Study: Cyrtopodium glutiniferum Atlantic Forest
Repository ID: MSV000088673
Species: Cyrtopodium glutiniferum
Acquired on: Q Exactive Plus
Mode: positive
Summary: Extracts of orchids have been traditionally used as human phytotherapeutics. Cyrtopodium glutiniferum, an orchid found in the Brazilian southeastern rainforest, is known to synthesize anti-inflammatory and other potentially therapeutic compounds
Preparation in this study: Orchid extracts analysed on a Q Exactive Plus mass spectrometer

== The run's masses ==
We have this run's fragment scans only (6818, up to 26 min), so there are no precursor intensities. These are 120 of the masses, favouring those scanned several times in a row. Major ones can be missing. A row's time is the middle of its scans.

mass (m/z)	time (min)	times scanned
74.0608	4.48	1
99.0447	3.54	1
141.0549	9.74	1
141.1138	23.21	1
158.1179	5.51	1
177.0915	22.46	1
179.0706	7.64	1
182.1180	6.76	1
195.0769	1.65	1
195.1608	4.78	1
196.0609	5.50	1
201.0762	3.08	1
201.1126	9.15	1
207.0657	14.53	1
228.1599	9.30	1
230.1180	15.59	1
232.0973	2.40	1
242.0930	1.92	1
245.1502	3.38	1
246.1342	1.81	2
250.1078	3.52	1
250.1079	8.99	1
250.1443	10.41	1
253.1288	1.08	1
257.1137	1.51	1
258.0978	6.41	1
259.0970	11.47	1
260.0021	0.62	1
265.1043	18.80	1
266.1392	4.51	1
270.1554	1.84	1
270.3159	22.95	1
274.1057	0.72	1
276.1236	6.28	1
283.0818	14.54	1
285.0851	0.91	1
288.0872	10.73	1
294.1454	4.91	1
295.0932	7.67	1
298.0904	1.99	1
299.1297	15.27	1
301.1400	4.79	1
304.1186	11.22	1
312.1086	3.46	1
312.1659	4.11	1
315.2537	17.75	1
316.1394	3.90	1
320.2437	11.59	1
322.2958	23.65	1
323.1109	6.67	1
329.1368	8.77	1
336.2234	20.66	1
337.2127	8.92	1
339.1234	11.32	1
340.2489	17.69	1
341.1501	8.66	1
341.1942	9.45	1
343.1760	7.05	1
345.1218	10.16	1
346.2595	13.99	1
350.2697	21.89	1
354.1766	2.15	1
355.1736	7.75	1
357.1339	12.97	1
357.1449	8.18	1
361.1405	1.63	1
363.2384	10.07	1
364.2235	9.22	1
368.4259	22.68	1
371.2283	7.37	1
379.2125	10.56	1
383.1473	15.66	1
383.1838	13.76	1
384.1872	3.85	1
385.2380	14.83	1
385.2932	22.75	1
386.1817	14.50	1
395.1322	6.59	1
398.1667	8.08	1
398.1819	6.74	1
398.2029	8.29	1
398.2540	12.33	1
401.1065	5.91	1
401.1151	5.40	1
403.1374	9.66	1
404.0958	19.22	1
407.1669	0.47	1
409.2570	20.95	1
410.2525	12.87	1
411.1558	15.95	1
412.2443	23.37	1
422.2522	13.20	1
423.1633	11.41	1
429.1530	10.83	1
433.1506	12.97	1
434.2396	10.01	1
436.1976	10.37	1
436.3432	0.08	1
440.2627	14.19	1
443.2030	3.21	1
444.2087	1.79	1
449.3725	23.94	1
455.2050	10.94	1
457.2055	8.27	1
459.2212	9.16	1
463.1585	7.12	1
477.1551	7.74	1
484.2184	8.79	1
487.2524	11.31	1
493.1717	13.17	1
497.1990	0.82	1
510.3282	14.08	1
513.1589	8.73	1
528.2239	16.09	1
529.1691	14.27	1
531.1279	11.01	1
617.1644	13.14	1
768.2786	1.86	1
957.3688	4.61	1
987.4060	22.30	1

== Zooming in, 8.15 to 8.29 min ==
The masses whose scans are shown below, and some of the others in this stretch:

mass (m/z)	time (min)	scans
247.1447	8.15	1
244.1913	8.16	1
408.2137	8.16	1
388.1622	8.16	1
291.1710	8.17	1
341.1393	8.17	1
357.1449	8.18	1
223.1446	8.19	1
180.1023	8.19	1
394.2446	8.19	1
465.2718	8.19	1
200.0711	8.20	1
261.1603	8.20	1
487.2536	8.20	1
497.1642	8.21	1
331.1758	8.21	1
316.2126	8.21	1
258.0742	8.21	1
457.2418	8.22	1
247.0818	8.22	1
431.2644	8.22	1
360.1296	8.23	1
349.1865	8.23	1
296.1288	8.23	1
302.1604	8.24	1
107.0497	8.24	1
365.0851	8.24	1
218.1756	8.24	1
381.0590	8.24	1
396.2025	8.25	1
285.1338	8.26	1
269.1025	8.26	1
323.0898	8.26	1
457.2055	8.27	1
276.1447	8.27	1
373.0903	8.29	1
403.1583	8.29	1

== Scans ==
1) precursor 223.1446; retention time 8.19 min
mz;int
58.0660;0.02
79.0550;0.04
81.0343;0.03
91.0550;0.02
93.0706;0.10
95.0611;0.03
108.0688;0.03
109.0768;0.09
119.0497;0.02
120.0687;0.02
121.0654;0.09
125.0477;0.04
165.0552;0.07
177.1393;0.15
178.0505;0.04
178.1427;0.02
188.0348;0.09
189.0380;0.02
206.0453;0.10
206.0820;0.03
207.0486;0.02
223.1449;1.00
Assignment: Composition C12H19N2O2+; not identified further.
Assigned peaks: 223.1449 = precursor; 177.1393 = C11H17N2+ (loss of CH2O2); 125.0477 = C6H7NO2+•; 121.0654 = C8H9O+; 120.0687 = C7H8N2+•; 119.0497 = C8H7O+; 109.0768 = C6H9N2+; 108.0688 = C6H8N2+•; 95.0611 = C5H7N2+; 93.0706 = C7H9+; 91.0550 = C7H7+; 81.0343 = C5H5O+; 79.0550 = C6H7+; 58.0660 = C3H8N+

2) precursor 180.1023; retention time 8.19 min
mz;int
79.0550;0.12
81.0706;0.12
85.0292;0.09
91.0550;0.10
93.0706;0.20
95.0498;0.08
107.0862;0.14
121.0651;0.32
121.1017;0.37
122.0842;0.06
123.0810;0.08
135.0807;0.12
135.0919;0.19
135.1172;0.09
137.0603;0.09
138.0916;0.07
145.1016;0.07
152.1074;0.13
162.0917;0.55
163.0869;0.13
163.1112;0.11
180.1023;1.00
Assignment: Composition C10H14NO2+; not identified further.
Assigned peaks: 180.1023 = precursor; 162.0917 = C10H12NO+ (loss of H2O); 152.1074 = C9H14NO+ (loss of CO); 138.0916 = C8H12NO+ (loss of C2H2O); 137.0603 = C8H9O2+ (loss of C2H5N); 135.0807 = C9H11O+ (loss of CH3NO); 123.0810 = C8H11O+ (loss of C2H3NO); 121.1017 = C9H13+ (loss of CHNO2); 121.0651 = C8H9O+ (loss of C2H5NO); 107.0862 = C8H11+ (loss of C2H3NO2); 95.0498 = C6H7O+ (loss of C4H7NO); 93.0706 = C7H9+ (loss of C3H5NO2); 91.0550 = C7H7+ (loss of C3H7NO2); 85.0292 = C4H5O2+ (loss of C6H9N); 81.0706 = C6H9+ (loss of C4H5NO2); 79.0550 = C6H7+

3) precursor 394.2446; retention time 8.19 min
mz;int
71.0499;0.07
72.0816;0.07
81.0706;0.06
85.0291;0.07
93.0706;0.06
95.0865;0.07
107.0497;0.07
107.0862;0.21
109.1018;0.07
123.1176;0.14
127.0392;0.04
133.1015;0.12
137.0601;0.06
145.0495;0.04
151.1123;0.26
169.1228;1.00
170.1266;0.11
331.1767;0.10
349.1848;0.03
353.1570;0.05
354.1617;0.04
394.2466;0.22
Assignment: Ion C18H36NO8+, likely [M+NH4]+ of C18H32O8; structure open.
Assigned peaks: 394.2466 = precursor; 331.1767 = C16H27O7+; 169.1228 = C10H17O2+; 151.1123 = C10H15O+; 137.0601 = C8H9O2+; 133.1015 = C10H13+; 123.1176 = C9H15+; 109.1018 = C8H13+; 107.0862 = C8H11+; 107.0497 = C7H7O+; 95.0865 = C7H11+; 93.0706 = C7H9+; 85.0291 = C4H5O2+; 81.0706 = C6H9+; 71.0499 = C4H7O+

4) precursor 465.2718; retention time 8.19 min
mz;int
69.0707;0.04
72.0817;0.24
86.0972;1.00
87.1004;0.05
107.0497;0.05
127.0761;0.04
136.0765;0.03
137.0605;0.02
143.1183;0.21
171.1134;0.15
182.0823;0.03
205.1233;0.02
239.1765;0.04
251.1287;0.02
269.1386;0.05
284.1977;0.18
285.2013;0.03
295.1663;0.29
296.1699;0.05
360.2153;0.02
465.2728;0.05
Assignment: Ion C23H37N4O6+, likely [M+H]+ of C23H36N4O6; structure open.
Assigned peaks: 465.2728 = precursor; 295.1663 = C15H23N2O4+; 284.1977 = C14H26N3O3+; 239.1765 = C13H23N2O2+; 171.1134 = C8H15N2O2+; 143.1183 = C7H15N2O+; 107.0497 = C7H7O+; 86.0972 = C5H12N+; 72.0817 = C4H10N+

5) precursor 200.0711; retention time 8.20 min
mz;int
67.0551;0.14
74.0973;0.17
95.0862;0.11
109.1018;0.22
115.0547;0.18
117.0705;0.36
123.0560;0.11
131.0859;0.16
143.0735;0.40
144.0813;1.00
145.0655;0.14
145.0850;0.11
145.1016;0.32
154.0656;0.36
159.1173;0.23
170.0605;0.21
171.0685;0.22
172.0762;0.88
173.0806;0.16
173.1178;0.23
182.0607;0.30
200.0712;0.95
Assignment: Composition C12H10NO2+; not identified further.
Assigned peaks: 200.0712 = precursor; 182.0607 = C12H8NO+ (loss of H2O); 172.0762 = C11H10NO+ (loss of CO); 171.0685 = C11H9NO+•; 170.0605 = C11H8NO+ (loss of CH2O); 154.0656 = C11H8N+ (loss of CH2O2); 145.0655 = C10H9O+ (loss of C2HNO); 144.0813 = C10H10N+ (loss of C2O2); 143.0735 = C10H9N+•; 117.0705 = C9H9+ (loss of C3HNO2); 115.0547 = C9H7+ (loss of C3H3NO2)

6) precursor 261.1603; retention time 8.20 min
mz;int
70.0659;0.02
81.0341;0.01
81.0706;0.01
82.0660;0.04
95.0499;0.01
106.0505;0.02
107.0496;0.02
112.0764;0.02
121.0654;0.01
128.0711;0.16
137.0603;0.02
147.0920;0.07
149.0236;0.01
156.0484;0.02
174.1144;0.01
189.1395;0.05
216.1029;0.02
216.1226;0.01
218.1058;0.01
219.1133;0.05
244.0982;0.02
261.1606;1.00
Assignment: Composition C15H21N2O2+; not identified further.
Assigned peaks: 261.1606 = precursor; 219.1133 = C12H15N2O2+ (loss of C3H6); 216.1029 = C13H14NO2+ (loss of C2H7N); 189.1395 = C12H17N2+ (loss of C3H4O2); 147.0920 = C9H11N2+; 137.0603 = C8H9O2+; 128.0711 = C6H10NO2+; 121.0654 = C8H9O+; 112.0764 = C6H10NO+; 107.0496 = C7H7O+; 95.0499 = C6H7O+; 82.0660 = C5H8N+; 81.0706 = C6H9+; 81.0341 = C5H5O+; 70.0659 = C4H8N+

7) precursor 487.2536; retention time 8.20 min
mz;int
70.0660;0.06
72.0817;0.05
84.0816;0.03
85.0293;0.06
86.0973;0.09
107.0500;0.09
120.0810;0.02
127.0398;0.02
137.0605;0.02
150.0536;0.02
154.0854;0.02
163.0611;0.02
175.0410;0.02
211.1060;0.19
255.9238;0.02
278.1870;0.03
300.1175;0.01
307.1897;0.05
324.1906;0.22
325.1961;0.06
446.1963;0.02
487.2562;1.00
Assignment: Comes out with scan 4, and the two masses fit one molecule, C23H36N4O6, as [M+H]+ there and [M+Na]+ here. That would make the ion C23H36N4NaO6+.
Assigned peaks: 487.2562 = precursor; 324.1906 = C14H27N3NaO4+; 307.1897 = C16H28NaO4+; 300.1175 = C10H19N3NaO6+; 211.1060 = C8H16N2NaO3+; 163.0611 = C6H11O5+; 154.0854 = C6H13NNaO2+; 150.0536 = C6H9NNaO2+; 137.0605 = C8H9O2+; 127.0398 = C6H7O3+; 120.0810 = C8H10N+; 107.0500 = C7H7O+; 86.0973 = C5H12N+; 85.0293 = C4H5O2+; 84.0816 = C5H10N+; 72.0817 = C4H10N+; 70.0660 = C4H8N+

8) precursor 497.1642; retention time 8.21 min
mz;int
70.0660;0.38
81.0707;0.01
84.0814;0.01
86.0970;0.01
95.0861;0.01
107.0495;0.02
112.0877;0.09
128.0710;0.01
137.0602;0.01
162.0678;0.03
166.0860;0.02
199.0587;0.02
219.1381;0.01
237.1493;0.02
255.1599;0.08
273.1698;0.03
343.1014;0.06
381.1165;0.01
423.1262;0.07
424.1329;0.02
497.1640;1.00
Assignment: By mass alone: 112.0877 C5H10N3+, 107.0495 C7H7O+.

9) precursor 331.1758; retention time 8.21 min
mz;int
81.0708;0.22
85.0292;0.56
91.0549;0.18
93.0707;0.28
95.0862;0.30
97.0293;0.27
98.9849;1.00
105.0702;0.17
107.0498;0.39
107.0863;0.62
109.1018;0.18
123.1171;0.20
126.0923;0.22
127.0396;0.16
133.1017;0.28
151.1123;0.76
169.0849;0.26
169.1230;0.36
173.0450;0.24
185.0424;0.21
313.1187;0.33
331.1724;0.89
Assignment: Precursor loses C6H10O5 to 169.1230, C6H12O6 to 151.1123. By mass alone: 169.1230 C10H17O2+, 151.1123 C10H15O+, 133.1017 C10H13+, 127.0396 C6H7O3+, 126.0923 C7H12NO+, 123.1171 C9H15+, 109.1018 C8H13+, 107.0863 C8H11+, 107.0498 C7H7O+, 105.0702 C8H9+, 97.0293 C5H5O2+, 95.0862 C7H11+, 93.0707 C7H9+, 91.0549 C7H7+, 85.0292 C4H5O2+. Often a marker: 91.0549 (benzyl or tropylium); isomers are possible.

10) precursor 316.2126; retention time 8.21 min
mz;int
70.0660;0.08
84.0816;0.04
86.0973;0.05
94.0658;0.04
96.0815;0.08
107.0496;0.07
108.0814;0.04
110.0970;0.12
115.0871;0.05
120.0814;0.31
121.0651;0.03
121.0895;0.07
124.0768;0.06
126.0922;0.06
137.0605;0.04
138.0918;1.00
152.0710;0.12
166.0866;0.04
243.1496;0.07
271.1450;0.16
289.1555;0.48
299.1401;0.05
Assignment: Best ion formula, uncertain: C16H30NO5+. This ion alone may not settle the call.
Assigned peaks: 166.0866 = C9H12NO2+; 152.0710 = C8H10NO2+; 138.0918 = C8H12NO+; 126.0922 = C7H12NO+; 124.0768 = C7H10NO+; 120.0814 = C8H10N+; 110.0970 = C7H12N+; 108.0814 = C7H10N+; 107.0496 = C7H7O+; 96.0815 = C6H10N+; 86.0973 = C5H12N+; 84.0816 = C5H10N+; 70.0660 = C4H8N+

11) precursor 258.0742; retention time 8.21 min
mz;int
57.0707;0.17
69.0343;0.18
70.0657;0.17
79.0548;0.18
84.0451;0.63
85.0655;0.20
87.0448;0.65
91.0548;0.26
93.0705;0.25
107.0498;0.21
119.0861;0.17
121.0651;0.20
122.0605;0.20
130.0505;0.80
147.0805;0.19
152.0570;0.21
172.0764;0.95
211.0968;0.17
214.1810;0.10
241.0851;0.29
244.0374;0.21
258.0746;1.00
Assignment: By mass alone: 130.0505 C5H8NO3+, 122.0605 C7H8NO+, 121.0651 C8H9O+, 119.0861 C9H11+, 107.0498 C7H7O+, 93.0705 C7H9+, 91.0548 C7H7+, 87.0448 C4H7O2+, 85.0655 C5H9O+, 84.0451 C4H6NO+, 79.0548 C6H7+, 70.0657 C4H8N+, 69.0343 C4H5O+. Often a marker: 91.0548 (benzyl or tropylium), 84.0451 (glutamate or glutamine fragment), 70.0657 (proline immonium); isomers are possible.

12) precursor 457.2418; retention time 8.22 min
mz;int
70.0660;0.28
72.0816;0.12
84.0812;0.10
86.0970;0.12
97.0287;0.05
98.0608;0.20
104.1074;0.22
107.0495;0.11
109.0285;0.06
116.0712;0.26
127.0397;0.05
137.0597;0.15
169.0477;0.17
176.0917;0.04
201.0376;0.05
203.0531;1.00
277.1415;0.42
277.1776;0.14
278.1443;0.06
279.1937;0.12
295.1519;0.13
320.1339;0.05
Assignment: By mass alone: 116.0712 C5H10NO2+, 109.0285 C6H5O2+, 107.0495 C7H7O+, 104.1074 C5H14NO+, 98.0608 C5H8NO+, 86.0970 C5H12N+, 84.0812 C5H10N+, 72.0816 C4H10N+, 70.0660 C4H8N+. Often a marker: 104.1074 (choline), 70.0660 (proline immonium); isomers are possible.

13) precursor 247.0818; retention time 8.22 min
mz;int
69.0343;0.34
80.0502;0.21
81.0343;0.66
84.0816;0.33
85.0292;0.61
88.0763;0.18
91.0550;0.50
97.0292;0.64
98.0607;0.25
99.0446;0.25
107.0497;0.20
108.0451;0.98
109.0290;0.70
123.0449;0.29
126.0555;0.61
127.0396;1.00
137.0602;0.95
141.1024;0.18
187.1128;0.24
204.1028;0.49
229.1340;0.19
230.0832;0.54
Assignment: Precursor loses C6H10O5 to 85.0292. By mass alone: 127.0396 C6H7O3+, 126.0555 C6H8NO2+, 123.0449 C7H7O2+, 109.0290 C6H5O2+, 108.0451 C6H6NO+, 107.0497 C7H7O+, 99.0446 C5H7O2+, 98.0607 C5H8NO+, 97.0292 C5H5O2+, 88.0763 C4H10NO+, 85.0292 C4H5O2+, 84.0816 C5H10N+, 81.0343 C5H5O+, 80.0502 C5H6N+, 69.0343 C4H5O+. Often a marker: 84.0816 (lysine or pipecolate immonium); isomers are possible.

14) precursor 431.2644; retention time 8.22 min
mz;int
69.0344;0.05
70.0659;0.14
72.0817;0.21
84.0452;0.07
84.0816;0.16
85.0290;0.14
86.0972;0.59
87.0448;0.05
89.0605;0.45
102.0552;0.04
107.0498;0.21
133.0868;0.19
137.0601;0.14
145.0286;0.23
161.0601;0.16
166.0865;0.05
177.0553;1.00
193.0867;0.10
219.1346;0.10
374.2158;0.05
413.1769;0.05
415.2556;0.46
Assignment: By mass alone: 133.0868 C6H13O3+, 107.0498 C7H7O+, 89.0605 C4H9O2+, 87.0448 C4H7O2+, 86.0972 C5H12N+, 85.0290 C4H5O2+, 84.0816 C5H10N+, 84.0452 C4H6NO+, 70.0659 C4H8N+. Often a marker: 133.0868 (polyethylene glycol unit), 89.0605 (polyethylene glycol unit), 86.0972 (leucine or isoleucine immonium); isomers are possible.

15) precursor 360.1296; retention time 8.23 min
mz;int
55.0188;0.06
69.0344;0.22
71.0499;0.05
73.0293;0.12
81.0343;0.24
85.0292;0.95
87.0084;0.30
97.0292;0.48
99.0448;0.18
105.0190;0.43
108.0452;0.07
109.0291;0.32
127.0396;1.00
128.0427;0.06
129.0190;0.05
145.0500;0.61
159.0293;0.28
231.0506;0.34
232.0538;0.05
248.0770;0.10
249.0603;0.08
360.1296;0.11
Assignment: Composition C15H22NO9+; not identified further.
Assigned peaks: 360.1296 = precursor; 248.0770 = C9H14NO7+; 231.0506 = C9H11O7+; 159.0293 = C6H7O5+; 145.0500 = C6H9O4+; 129.0190 = C5H5O4+; 127.0396 = C6H7O3+; 109.0291 = C6H5O2+; 105.0190 = C3H5O4+; 99.0448 = C5H7O2+; 97.0292 = C5H5O2+; 87.0084 = C3H3O3+; 85.0292 = C4H5O2+; 81.0343 = C5H5O+; 73.0293 = C3H5O2+; 71.0499 = C4H7O+; 69.0344 = C4H5O+; 55.0188 = C3H3O+

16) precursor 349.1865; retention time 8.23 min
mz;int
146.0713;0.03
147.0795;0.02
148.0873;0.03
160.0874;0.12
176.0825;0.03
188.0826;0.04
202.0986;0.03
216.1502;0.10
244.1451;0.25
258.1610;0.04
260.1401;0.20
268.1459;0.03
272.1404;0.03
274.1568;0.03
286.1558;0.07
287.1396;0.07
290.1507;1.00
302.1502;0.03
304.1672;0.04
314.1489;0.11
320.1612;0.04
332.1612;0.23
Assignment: Best ion formula, uncertain: C16H29O8+. This ion alone may not settle the call. Some main peaks are unassigned, so the spectrum may be mixed.

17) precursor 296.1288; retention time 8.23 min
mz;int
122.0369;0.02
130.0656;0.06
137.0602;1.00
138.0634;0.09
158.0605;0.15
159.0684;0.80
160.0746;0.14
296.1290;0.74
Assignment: Ion C18H18NO3+, likely [M+H]+ of C18H17NO3; structure open.
Assigned peaks: 296.1290 = precursor; 159.0684 = C10H9NO+•; 158.0605 = C10H8NO+; 137.0602 = C8H9O2+; 130.0656 = C9H8N+

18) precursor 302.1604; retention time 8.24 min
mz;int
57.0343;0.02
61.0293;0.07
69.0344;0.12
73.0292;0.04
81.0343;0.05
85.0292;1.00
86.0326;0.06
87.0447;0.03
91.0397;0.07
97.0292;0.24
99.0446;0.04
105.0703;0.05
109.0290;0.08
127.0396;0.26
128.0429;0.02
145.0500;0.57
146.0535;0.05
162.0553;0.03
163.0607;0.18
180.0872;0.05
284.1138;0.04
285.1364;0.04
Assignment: [M+NH4]+, C14H20O6, OCC1OC(OCCc2ccccc2)C(O)C(O)C1O, Phenylethyl 2-Glucoside [level 2] No standard was run, so an isomer is possible.
Assigned peaks: 180.0872 = C6H14NO5+; 163.0607 = C6H11O5+; 145.0500 = C6H9O4+; 127.0396 = C6H7O3+; 109.0290 = C6H5O2+; 105.0703 = C8H9+; 99.0446 = C5H7O2+; 97.0292 = C5H5O2+; 91.0397 = C3H7O3+; 87.0447 = C4H7O2+; 85.0292 = C4H5O2+; 81.0343 = C5H5O+; 73.0292 = C3H5O2+; 69.0344 = C4H5O+; 61.0293 = C2H5O2+; 57.0343 = C3H5O+

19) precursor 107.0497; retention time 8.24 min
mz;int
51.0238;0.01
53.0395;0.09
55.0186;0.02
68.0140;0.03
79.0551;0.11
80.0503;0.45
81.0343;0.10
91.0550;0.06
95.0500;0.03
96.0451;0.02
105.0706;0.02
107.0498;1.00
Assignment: Composition C7H7O+; not identified further. May be an in-source fragment.

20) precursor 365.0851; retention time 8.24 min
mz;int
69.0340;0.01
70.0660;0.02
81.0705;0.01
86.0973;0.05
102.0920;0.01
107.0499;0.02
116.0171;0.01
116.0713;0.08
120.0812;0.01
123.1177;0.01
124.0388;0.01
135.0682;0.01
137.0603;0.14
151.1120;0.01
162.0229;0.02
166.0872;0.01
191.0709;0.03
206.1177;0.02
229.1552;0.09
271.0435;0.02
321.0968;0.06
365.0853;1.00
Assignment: Precursor loses CO2 to 321.0968. By mass alone: 137.0603 C8H9O2+, 120.0812 C8H10N+, 116.0713 C5H10NO2+, 107.0499 C7H7O+, 102.0920 C5H12NO+, 86.0973 C5H12N+, 81.0705 C6H9+, 69.0340 C4H5O+. Often a marker: 86.0973 (leucine or isoleucine immonium); isomers are possible.

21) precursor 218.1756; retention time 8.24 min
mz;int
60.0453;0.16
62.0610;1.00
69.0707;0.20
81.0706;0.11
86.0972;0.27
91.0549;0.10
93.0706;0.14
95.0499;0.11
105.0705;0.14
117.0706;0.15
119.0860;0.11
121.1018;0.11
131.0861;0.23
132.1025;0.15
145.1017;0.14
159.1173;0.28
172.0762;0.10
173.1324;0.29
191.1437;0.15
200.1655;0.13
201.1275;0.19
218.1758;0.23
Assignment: Ion C11H24NO3+, likely [M+H]+ of C11H23NO3; structure open.
Assigned peaks: 218.1758 = precursor; 200.1655 = C11H22NO2+ (loss of H2O); 132.1025 = C6H14NO2+ (loss of C5H10O); 121.1018 = C9H13+; 119.0860 = C9H11+; 117.0706 = C9H9+; 105.0705 = C8H9+; 95.0499 = C6H7O+; 93.0706 = C7H9+; 91.0549 = C7H7+; 86.0972 = C5H12N+; 81.0706 = C6H9+; 69.0707 = C5H9+; 62.0610 = C2H8NO+; 60.0453 = C2H6NO+

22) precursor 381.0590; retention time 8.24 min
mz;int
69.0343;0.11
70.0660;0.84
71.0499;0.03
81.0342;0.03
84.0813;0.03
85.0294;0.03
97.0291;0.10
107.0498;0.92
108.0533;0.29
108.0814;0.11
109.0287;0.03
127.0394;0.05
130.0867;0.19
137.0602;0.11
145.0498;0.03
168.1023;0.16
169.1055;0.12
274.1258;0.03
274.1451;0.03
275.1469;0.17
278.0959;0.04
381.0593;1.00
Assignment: By mass alone: 130.0867 C6H12NO2+, 127.0394 C6H7O3+, 108.0814 C7H10N+, 107.0498 C7H7O+, 97.0291 C5H5O2+, 70.0660 C4H8N+. Often a marker: 70.0660 (proline immonium); isomers are possible.

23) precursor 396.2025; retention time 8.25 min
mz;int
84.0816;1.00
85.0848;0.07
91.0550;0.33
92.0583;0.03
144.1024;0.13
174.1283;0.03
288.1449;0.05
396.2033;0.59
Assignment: Best ion formula, uncertain: C20H30NO7+.
Assigned peaks: 396.2033 = precursor; 288.1449 = C13H22NO6+; 144.1024 = C7H14NO2+; 91.0550 = C7H7+; 84.0816 = C5H10N+

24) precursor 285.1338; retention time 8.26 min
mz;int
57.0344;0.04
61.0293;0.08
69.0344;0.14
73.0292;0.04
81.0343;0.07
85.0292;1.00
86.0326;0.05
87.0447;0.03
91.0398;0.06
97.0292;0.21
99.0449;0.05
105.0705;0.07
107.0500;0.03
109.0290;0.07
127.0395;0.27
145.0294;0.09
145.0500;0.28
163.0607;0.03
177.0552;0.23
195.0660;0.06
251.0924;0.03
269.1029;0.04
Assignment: Comes out with scan 18, and together they fit one molecule, C14H20O6, as [M+NH4]+ there and [M+H]+ here. Likely Phenylethyl 2-Glucoside, OCC1OC(OCCc2ccccc2)C(O)C(O)C1O or a close isomer (C14H20O6, [M+H]+).
Assigned peaks: 269.1029 = C13H17O6+ (loss of CH4); 195.0660 = C10H11O4+ (loss of C4H10O2); 145.0500 = C6H9O4+; 145.0294 = C9H5O2+; 127.0395 = C6H7O3+; 109.0290 = C6H5O2+; 105.0705 = C8H9+; 99.0449 = C5H7O2+; 97.0292 = C5H5O2+; 91.0398 = C3H7O3+; 85.0292 = C4H5O2+; 81.0343 = C5H5O+; 73.0292 = C3H5O2+; 69.0344 = C4H5O+; 61.0293 = C2H5O2+

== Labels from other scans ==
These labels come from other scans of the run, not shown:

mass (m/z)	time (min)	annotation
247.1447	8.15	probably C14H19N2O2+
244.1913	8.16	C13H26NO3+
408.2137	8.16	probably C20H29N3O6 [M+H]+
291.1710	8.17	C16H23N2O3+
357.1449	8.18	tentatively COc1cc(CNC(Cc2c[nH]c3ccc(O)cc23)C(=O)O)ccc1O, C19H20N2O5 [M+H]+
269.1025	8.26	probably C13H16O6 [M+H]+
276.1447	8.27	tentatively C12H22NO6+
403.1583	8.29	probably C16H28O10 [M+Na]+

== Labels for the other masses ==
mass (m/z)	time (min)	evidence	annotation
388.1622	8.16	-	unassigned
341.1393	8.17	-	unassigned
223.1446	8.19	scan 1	C12H19N2O2+
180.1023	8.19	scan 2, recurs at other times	C10H14NO2+ (perhaps background, or a peak's tail)
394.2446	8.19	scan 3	probably C18H32O8 [M+NH4]+
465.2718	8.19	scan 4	probably C23H36N4O6 [M+H]+
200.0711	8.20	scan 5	C12H10NO2+
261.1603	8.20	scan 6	C15H21N2O2+
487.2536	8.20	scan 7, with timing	probably [M+Na]+ of the molecule that gives 465.2718 (C23H36N4O6)
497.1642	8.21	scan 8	unassigned
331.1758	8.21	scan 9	unassigned
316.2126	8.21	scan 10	tentatively C16H30NO5+
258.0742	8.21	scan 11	unassigned
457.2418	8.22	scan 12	unassigned
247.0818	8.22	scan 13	unassigned
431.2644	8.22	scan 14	unassigned
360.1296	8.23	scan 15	C15H22NO9+
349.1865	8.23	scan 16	tentatively C16H29O8+ (the spectrum may be mixed)
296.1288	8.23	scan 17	probably C18H17NO3 [M+H]+
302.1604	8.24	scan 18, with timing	probably [M+NH4]+ of the molecule that gives 285.1338 (likely Phenylethyl 2-Glucoside or an isomer)
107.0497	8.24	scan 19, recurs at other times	probably C7H7O+ (perhaps background, or a peak's tail)
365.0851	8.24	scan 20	unassigned
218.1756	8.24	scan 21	probably C11H23NO3 [M+H]+
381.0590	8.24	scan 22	unassigned
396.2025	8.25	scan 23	tentatively C20H30NO7+
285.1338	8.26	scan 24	likely Phenylethyl 2-Glucoside or an isomer, C14H20O6 [M+H]+
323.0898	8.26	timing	probably [M+K]+ of the molecule that gives 285.1338 (likely Phenylethyl 2-Glucoside or an isomer)
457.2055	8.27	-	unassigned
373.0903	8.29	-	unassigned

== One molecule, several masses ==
- At 8.19 min, 2 masses probably come from one molecule, C23H36N4O6: 465.2718 [M+H]+ and 487.2536 [M+Na]+.
- At 8.26 min, 3 masses probably come from one molecule, likely Phenylethyl 2-Glucoside or an isomer (C14H20O6): 285.1338 [M+H]+, 302.1604 [M+NH4]+ and 323.0898 [M+K]+.